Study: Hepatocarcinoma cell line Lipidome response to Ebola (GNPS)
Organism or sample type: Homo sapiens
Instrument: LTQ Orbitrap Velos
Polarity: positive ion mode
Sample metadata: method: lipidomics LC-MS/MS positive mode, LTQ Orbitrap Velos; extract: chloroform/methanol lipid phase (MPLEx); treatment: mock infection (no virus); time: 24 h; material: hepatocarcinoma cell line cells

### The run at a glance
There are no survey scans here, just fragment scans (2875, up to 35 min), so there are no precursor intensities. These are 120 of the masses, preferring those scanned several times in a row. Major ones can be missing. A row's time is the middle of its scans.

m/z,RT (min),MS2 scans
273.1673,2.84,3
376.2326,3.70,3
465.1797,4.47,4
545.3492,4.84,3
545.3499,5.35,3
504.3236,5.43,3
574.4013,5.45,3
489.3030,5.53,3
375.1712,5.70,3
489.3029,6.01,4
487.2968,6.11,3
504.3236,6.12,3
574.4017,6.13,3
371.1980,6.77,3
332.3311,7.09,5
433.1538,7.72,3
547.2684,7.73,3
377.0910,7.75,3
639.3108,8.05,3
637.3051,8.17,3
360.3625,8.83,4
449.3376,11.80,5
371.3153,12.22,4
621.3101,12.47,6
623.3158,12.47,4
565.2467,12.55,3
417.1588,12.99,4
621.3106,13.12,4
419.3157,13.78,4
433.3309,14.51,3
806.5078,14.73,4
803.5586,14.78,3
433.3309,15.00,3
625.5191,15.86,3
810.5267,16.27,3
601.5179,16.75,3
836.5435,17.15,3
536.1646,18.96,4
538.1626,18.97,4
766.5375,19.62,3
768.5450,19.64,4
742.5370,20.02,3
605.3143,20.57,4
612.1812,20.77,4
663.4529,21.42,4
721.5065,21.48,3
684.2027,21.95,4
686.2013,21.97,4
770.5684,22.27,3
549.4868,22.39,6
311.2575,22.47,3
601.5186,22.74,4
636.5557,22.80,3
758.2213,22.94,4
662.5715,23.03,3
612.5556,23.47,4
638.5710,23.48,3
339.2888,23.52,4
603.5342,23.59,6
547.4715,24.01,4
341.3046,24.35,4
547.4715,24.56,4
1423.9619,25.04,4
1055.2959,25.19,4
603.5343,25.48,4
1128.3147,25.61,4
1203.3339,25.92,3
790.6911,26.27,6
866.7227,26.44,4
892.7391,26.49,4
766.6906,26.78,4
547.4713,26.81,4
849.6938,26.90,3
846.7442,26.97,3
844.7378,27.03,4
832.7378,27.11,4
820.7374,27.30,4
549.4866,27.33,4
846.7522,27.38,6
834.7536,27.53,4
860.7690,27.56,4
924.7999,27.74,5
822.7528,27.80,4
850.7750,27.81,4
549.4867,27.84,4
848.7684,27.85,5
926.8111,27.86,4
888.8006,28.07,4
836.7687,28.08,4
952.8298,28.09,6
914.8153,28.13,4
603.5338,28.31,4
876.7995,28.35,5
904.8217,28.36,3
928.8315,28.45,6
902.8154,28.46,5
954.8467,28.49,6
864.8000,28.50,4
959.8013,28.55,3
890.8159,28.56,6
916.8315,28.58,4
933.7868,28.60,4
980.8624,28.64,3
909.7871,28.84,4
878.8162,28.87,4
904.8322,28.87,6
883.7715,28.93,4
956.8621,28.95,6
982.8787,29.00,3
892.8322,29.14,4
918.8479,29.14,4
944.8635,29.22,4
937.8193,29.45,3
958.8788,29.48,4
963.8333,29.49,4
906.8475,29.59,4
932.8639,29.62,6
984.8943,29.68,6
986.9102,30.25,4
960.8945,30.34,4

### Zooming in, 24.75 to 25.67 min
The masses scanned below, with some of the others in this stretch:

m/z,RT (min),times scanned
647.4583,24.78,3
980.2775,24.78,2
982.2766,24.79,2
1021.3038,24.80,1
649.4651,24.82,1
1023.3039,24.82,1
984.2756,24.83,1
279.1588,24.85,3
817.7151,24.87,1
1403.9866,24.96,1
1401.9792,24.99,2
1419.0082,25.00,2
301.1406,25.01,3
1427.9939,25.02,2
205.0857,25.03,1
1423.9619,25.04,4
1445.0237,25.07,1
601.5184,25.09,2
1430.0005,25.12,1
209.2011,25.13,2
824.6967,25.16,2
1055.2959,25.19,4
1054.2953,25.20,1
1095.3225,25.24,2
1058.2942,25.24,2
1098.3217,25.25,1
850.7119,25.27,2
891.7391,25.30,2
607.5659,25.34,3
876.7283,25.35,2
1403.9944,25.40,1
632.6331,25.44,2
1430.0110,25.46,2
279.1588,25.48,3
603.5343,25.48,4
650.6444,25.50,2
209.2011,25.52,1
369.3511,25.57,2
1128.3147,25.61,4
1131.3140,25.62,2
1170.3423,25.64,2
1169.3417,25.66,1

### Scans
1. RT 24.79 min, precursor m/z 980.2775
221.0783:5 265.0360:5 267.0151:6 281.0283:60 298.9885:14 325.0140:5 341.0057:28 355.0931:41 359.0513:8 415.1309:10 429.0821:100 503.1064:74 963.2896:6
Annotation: Likely siloxane background ion. A better scan would help confirm this.

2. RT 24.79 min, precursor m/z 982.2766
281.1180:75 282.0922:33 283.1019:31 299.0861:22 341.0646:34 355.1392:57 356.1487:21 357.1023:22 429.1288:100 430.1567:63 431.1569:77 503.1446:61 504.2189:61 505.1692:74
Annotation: Tentative composition C43H52NO25+. A better scan would help confirm this.
Peaks:
- 281.1180: C18H17O3+
- 282.0922: C20H12NO+
- 283.1019: C10H19O9+
- 355.1392: C17H23O8+
- 356.1487: C20H22NO5+
- 357.1023: C12H21O12+
- 429.1288: C33H17O+
- 430.1567: C15H28NO13+
- 431.1569: C19H27O11+
- 504.2189: C33H30NO4+
- 505.1692: C25H29O11+

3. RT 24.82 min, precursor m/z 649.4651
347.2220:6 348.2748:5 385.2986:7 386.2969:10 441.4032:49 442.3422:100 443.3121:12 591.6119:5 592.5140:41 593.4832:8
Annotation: Composition C42H64O3P+; not identified further. What was isolated is the M+2 isotope of that ion.

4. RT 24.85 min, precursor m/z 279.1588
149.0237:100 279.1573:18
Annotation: Likely formula C16H22O4 ([M+H]+, ion C16H23O4+). Likely class: Benzene and substituted derivatives.
Peaks:
- 149.0237: C8H5O3+ loss of C8H18O
- 279.1573: precursor
Structure candidates for C16H22O4 [M+H]+, most likely first:
- 0.23 Diisobutyl phthalate, CC(C)COC(=O)c1ccccc1C(=O)OCC(C)C
- 0.06 Dibutyl phthalate, CCCCOC(=O)c1ccccc1C(=O)OCCCC
- 0.05 Octyl hydrogen phthalate, CCCCCCCCOC(=O)c1ccccc1C(=O)O
- 0.66 other

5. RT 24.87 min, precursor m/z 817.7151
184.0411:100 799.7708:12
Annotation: Tentative composition C47H98N2O6P+. A better scan would help confirm this.

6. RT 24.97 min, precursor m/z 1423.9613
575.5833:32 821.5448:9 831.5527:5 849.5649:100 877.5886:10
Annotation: Tentative composition C77H142NaO17P2+. A better scan would help confirm this. Some main peaks are unassigned, so the spectrum may be mixed.

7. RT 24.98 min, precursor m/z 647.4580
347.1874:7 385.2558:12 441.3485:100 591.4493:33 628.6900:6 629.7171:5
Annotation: [M+H]+ of C42H63O3P; best candidate, uncertain: Irgafos 168, CC(C)(C)c1ccc(OP(Oc2ccc(C(C)(C)C)cc2C(C)(C)C)Oc2ccc(C(C)(C)C)cc2C(C)(C)C)c(C(C)(C)C)c1. A better scan would help confirm this.
Peaks:
- 441.3485: C26H50O3P+
Structure candidates for C42H63O3P [M+H]+, most likely first:
- 0.65 Irgafos 168, CC(C)(C)c1ccc(OP(Oc2ccc(C(C)(C)C)cc2C(C)(C)C)Oc2ccc(C(C)(C)C)cc2C(C)(C)C)c(C(C)(C)C)c1
- 0.35 other

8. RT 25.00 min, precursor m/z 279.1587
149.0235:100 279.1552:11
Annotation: Likely formula C16H22O4 ([M+H]+, ion C16H23O4+). Likely class: Benzene and substituted derivatives.
Peaks:
- 149.0235: C8H5O3+ loss of C8H18O
Structure candidates for C16H22O4 [M+H]+, most likely first:
- 0.46 Dibutyl phthalate, CCCCOC(=O)c1ccccc1C(=O)OCCCC
- 0.06 Diisobutyl phthalate, CC(C)COC(=O)c1ccccc1C(=O)OCC(C)C
- 0.05 Octyl hydrogen phthalate, CCCCCCCCOC(=O)c1ccccc1C(=O)O
- 0.43 other

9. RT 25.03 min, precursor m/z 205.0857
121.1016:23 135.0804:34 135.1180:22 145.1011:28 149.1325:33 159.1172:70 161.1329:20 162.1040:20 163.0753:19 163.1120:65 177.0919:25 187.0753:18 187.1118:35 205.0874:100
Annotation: Tentative composition C12H13O3+. May be an in-source fragment.

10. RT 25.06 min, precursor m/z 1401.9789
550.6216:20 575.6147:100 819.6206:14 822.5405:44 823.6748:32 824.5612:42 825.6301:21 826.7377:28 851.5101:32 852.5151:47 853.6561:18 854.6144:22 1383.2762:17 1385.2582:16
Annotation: Tentative composition C77H143O17P2+. This ion alone may not settle the call. Some main peaks are unassigned, so the spectrum may be mixed.

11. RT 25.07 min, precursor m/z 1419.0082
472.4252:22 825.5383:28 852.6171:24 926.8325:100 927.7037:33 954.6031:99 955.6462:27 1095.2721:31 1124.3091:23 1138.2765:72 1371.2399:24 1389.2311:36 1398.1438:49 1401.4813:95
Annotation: Tentative composition C77H146NO17P2+. This ion alone may not settle the call.

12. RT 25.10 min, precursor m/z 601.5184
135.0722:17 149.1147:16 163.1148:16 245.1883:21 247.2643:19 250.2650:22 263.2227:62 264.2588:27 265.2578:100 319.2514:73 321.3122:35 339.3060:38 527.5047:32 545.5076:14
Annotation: Tentative composition C39H69O4+.

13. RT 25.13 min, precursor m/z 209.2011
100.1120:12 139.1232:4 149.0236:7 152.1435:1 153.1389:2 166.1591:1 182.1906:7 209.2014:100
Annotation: Likely formula C13H24N2 ([M+H]+, ion C13H25N2+).
Peaks:
- 100.1120: C6H14N+ loss of C7H11N
- 139.1232: C8H15N2+ loss of C5H10
- 152.1435: C10H18N+ loss of C3H7N
- 153.1389: C9H17N2+ loss of C4H8
- 166.1591: C11H20N+ loss of C2H5N
- 182.1906: C12H24N+ loss of HCN
- 209.2014: precursor

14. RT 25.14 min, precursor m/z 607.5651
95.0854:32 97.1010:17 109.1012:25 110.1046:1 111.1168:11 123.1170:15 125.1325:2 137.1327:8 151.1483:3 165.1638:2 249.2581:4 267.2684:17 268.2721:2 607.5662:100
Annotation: Composition C39H75O4+; not identified further. Likely class: Glycerolipids.
Peaks:
- 95.0854: C7H11+
- 97.1010: C7H13+
- 109.1012: C8H13+
- 111.1168: C8H15+
- 123.1170: C9H15+
- 125.1325: C9H17+
- 137.1327: C10H17+
- 151.1483: C11H19+
- 165.1638: C12H21+
- 249.2581: C18H33+
- 267.2684: C18H35O+
- 607.5662: precursor

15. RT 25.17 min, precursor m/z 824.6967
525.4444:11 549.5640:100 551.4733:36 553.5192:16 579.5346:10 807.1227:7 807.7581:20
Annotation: Tentative composition C49H94NO8+. A better scan would help confirm this.

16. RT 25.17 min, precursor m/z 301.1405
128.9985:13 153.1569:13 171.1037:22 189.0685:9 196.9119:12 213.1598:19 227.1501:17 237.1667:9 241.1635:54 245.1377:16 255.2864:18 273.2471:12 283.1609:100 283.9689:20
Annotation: Composition C16H22NaO4+; not identified further. This ion alone may not settle the call.

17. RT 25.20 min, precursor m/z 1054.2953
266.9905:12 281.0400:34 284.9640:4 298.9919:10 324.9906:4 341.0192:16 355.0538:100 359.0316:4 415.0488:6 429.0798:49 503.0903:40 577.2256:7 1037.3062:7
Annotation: Likely siloxane background ion. A better scan would help confirm this.

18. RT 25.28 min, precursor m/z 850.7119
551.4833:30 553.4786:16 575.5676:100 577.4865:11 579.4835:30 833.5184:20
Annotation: Tentative composition C51H96NO8+. A better scan would help confirm this.

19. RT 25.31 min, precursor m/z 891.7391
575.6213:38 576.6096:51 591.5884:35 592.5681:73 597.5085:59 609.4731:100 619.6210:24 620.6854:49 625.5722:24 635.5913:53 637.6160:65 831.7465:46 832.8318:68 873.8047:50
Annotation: Tentative composition C53H99N2O8+. This ion alone may not settle the call.

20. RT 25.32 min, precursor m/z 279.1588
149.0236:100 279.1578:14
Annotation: Likely formula C16H22O4 ([M+H]+, ion C16H23O4+). Likely class: Benzene and substituted derivatives.
Peaks:
- 149.0236: C8H5O3+ loss of C8H18O
- 279.1578: precursor
Structure candidates for C16H22O4 [M+H]+, most likely first:
- 0.29 Dibutyl phthalate, CCCCOC(=O)c1ccccc1C(=O)OCCCC
- 0.08 Diisobutyl phthalate, CC(C)COC(=O)c1ccccc1C(=O)OCC(C)C
- 0.07 Octyl hydrogen phthalate, CCCCCCCCOC(=O)c1ccccc1C(=O)O
- 0.56 other

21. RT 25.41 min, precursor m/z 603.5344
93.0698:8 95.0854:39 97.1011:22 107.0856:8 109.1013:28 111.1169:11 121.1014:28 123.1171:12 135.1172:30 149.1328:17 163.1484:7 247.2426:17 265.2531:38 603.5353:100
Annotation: Likely formula C39H72O5 ([M+H-H2O]+, ion C39H71O4+). Likely class: Glycerolipids.
Peaks:
- 93.0698: C7H9+
- 95.0854: C7H11+
- 97.1011: C7H13+
- 107.0856: C8H11+
- 109.1013: C8H13+
- 111.1169: C8H15+
- 121.1014: C9H13+
- 123.1171: C9H15+
- 135.1172: C10H15+
- 149.1328: C11H17+
- 163.1484: C12H19+
- 247.2426: C18H31+
- 265.2531: C18H33O+
- 603.5353: precursor

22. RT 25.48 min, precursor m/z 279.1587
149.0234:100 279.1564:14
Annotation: Likely formula C16H22O4 ([M+H]+, ion C16H23O4+). Likely class: Benzene and substituted derivatives.
Peaks:
- 149.0234: C8H5O3+ loss of C8H18O
- 279.1564: precursor
Structure candidates for C16H22O4 [M+H]+, most likely first:
- 0.19 Diisobutyl phthalate, CC(C)COC(=O)c1ccccc1C(=O)OCC(C)C
- 0.07 Dibutyl phthalate, CCCCOC(=O)c1ccccc1C(=O)OCCCC
- 0.06 Octyl hydrogen phthalate, CCCCCCCCOC(=O)c1ccccc1C(=O)O
- 0.68 other

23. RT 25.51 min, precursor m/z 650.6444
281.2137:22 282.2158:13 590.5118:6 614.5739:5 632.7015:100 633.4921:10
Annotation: Tentative composition C42H84NO3+. A better scan would help confirm this.

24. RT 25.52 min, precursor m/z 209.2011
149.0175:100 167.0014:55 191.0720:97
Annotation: Composition C13H25N2+; not identified further. A better scan would help confirm this. Some main peaks are unassigned, so the spectrum may be mixed.

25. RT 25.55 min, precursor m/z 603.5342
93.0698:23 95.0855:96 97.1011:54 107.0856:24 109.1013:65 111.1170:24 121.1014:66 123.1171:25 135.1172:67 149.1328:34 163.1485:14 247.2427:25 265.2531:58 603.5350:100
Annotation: Likely formula C39H72O5 ([M+H-H2O]+, ion C39H71O4+). Likely class: Glycerolipids.
Peaks:
- 93.0698: C7H9+
- 95.0855: C7H11+
- 97.1011: C7H13+
- 107.0856: C8H11+
- 109.1013: C8H13+
- 111.1170: C8H15+
- 121.1014: C9H13+
- 123.1171: C9H15+
- 135.1172: C10H15+
- 149.1328: C11H17+
- 163.1485: C12H19+
- 247.2427: C18H31+
- 265.2531: C18H33O+
- 603.5350: precursor

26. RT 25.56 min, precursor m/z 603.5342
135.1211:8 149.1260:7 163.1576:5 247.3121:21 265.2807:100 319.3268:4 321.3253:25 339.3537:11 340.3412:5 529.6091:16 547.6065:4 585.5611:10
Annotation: Tentative composition C39H71O4+.

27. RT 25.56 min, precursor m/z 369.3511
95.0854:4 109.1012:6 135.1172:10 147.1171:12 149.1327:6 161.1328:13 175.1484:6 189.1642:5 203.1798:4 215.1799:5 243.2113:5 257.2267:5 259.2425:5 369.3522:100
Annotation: Composition C27H45+; not identified further. Likely class: Steroids and steroid derivatives.
Peaks:
- 95.0854: C7H11+
- 109.1012: C8H13+
- 135.1172: C10H15+
- 147.1171: C11H15+
- 149.1327: C11H17+
- 161.1328: C12H17+
- 175.1484: C13H19+ loss of C14H26
- 189.1642: C14H21+ loss of C13H24
- 203.1798: C15H23+ loss of C12H22
- 215.1799: C16H23+ loss of C11H22
- 243.2113: C18H27+ loss of C9H18
- 257.2267: C19H29+ loss of C8H16
- 259.2425: C19H31+ loss of C8H14
- 369.3522: precursor

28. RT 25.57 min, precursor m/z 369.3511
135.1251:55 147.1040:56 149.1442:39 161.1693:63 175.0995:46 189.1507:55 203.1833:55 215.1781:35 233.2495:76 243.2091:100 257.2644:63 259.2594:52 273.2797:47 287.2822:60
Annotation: Composition C27H45+; not identified further. A better scan would help confirm this. Some main peaks are unassigned, so the spectrum may be mixed.

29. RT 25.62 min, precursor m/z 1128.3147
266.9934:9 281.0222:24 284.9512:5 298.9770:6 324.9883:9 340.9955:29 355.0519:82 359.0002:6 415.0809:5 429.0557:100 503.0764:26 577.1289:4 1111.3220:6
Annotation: Likely siloxane background ion. A better scan would help confirm this.

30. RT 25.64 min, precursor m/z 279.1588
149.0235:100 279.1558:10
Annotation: Likely formula C16H22O4 ([M+H]+, ion C16H23O4+). Likely class: Benzene and substituted derivatives.
Peaks:
- 149.0235: C8H5O3+ loss of C8H18O
Structure candidates for C16H22O4 [M+H]+, most likely first:
- 0.29 Dibutyl phthalate, CCCCOC(=O)c1ccccc1C(=O)OCCCC
- 0.08 Diisobutyl phthalate, CC(C)COC(=O)c1ccccc1C(=O)OCC(C)C
- 0.07 Octyl hydrogen phthalate, CCCCCCCCOC(=O)c1ccccc1C(=O)O
- 0.07 MEHP, CCCCC(CC)COC(=O)c1ccccc1C(=O)O
- 0.49 other

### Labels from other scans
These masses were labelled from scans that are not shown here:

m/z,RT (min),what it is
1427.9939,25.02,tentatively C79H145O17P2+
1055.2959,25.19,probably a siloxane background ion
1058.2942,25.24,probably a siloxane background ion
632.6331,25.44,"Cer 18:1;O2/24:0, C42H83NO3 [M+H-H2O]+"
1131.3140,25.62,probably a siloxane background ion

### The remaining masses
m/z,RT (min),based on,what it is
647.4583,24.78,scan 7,"tentatively Irgafos 168, C42H63O3P [M+H]+, usually a lab contaminant"
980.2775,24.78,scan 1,probably a siloxane background ion
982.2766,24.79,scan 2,tentatively C43H52NO25+
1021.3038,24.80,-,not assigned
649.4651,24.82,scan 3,perhaps an isotope peak of C42H64O3P+
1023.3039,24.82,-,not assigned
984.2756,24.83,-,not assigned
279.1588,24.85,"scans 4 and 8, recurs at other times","probably C16H22O4 [M+H]+ (perhaps background, or a peak's tail)"
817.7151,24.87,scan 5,tentatively C47H98N2O6P+
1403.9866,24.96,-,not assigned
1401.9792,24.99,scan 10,tentatively C77H143O17P2+ (the spectrum may be mixed)
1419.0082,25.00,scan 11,tentatively C77H146NO17P2+
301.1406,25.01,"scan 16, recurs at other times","probably C16H22NaO4+ (perhaps background, or a peak's tail)"
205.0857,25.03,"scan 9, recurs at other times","tentatively C12H13O3+ (perhaps background, or a peak's tail)"
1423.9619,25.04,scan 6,tentatively C77H142NaO17P2+ (the spectrum may be mixed)
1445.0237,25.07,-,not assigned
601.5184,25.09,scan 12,tentatively C39H69O4+
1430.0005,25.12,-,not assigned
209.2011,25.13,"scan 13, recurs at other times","probably C13H24N2 [M+H]+ (perhaps background, or a peak's tail)"
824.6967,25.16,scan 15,tentatively C49H94NO8+
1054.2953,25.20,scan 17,probably a siloxane background ion
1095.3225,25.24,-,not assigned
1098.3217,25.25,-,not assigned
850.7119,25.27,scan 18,tentatively C51H96NO8+
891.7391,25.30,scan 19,tentatively C53H99N2O8+
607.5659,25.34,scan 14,C39H75O4+
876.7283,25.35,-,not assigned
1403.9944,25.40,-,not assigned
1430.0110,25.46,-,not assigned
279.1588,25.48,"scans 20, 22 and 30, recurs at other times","probably C16H22O4 [M+H]+ (perhaps background, or a peak's tail)"
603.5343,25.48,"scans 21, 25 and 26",probably C39H72O5 [M+H-H2O]+
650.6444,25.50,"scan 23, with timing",probably [M+H]+ of the molecule that gives 632.6331 (Cer 18:1;O2/24:0)
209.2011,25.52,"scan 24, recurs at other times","probably C13H25N2+ (the spectrum may be mixed) (perhaps background, or a peak's tail)"
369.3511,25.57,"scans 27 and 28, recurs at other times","C27H45+ (perhaps background, or a peak's tail)"
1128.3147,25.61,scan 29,probably a siloxane background ion
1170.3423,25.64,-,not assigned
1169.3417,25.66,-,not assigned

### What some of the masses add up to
- At 25.44 min, 2 masses probably come from one molecule, Cer 18:1;O2/24:0 (C42H83NO3): 632.6331 [M+H-H2O]+ and 650.6444 [M+H]+.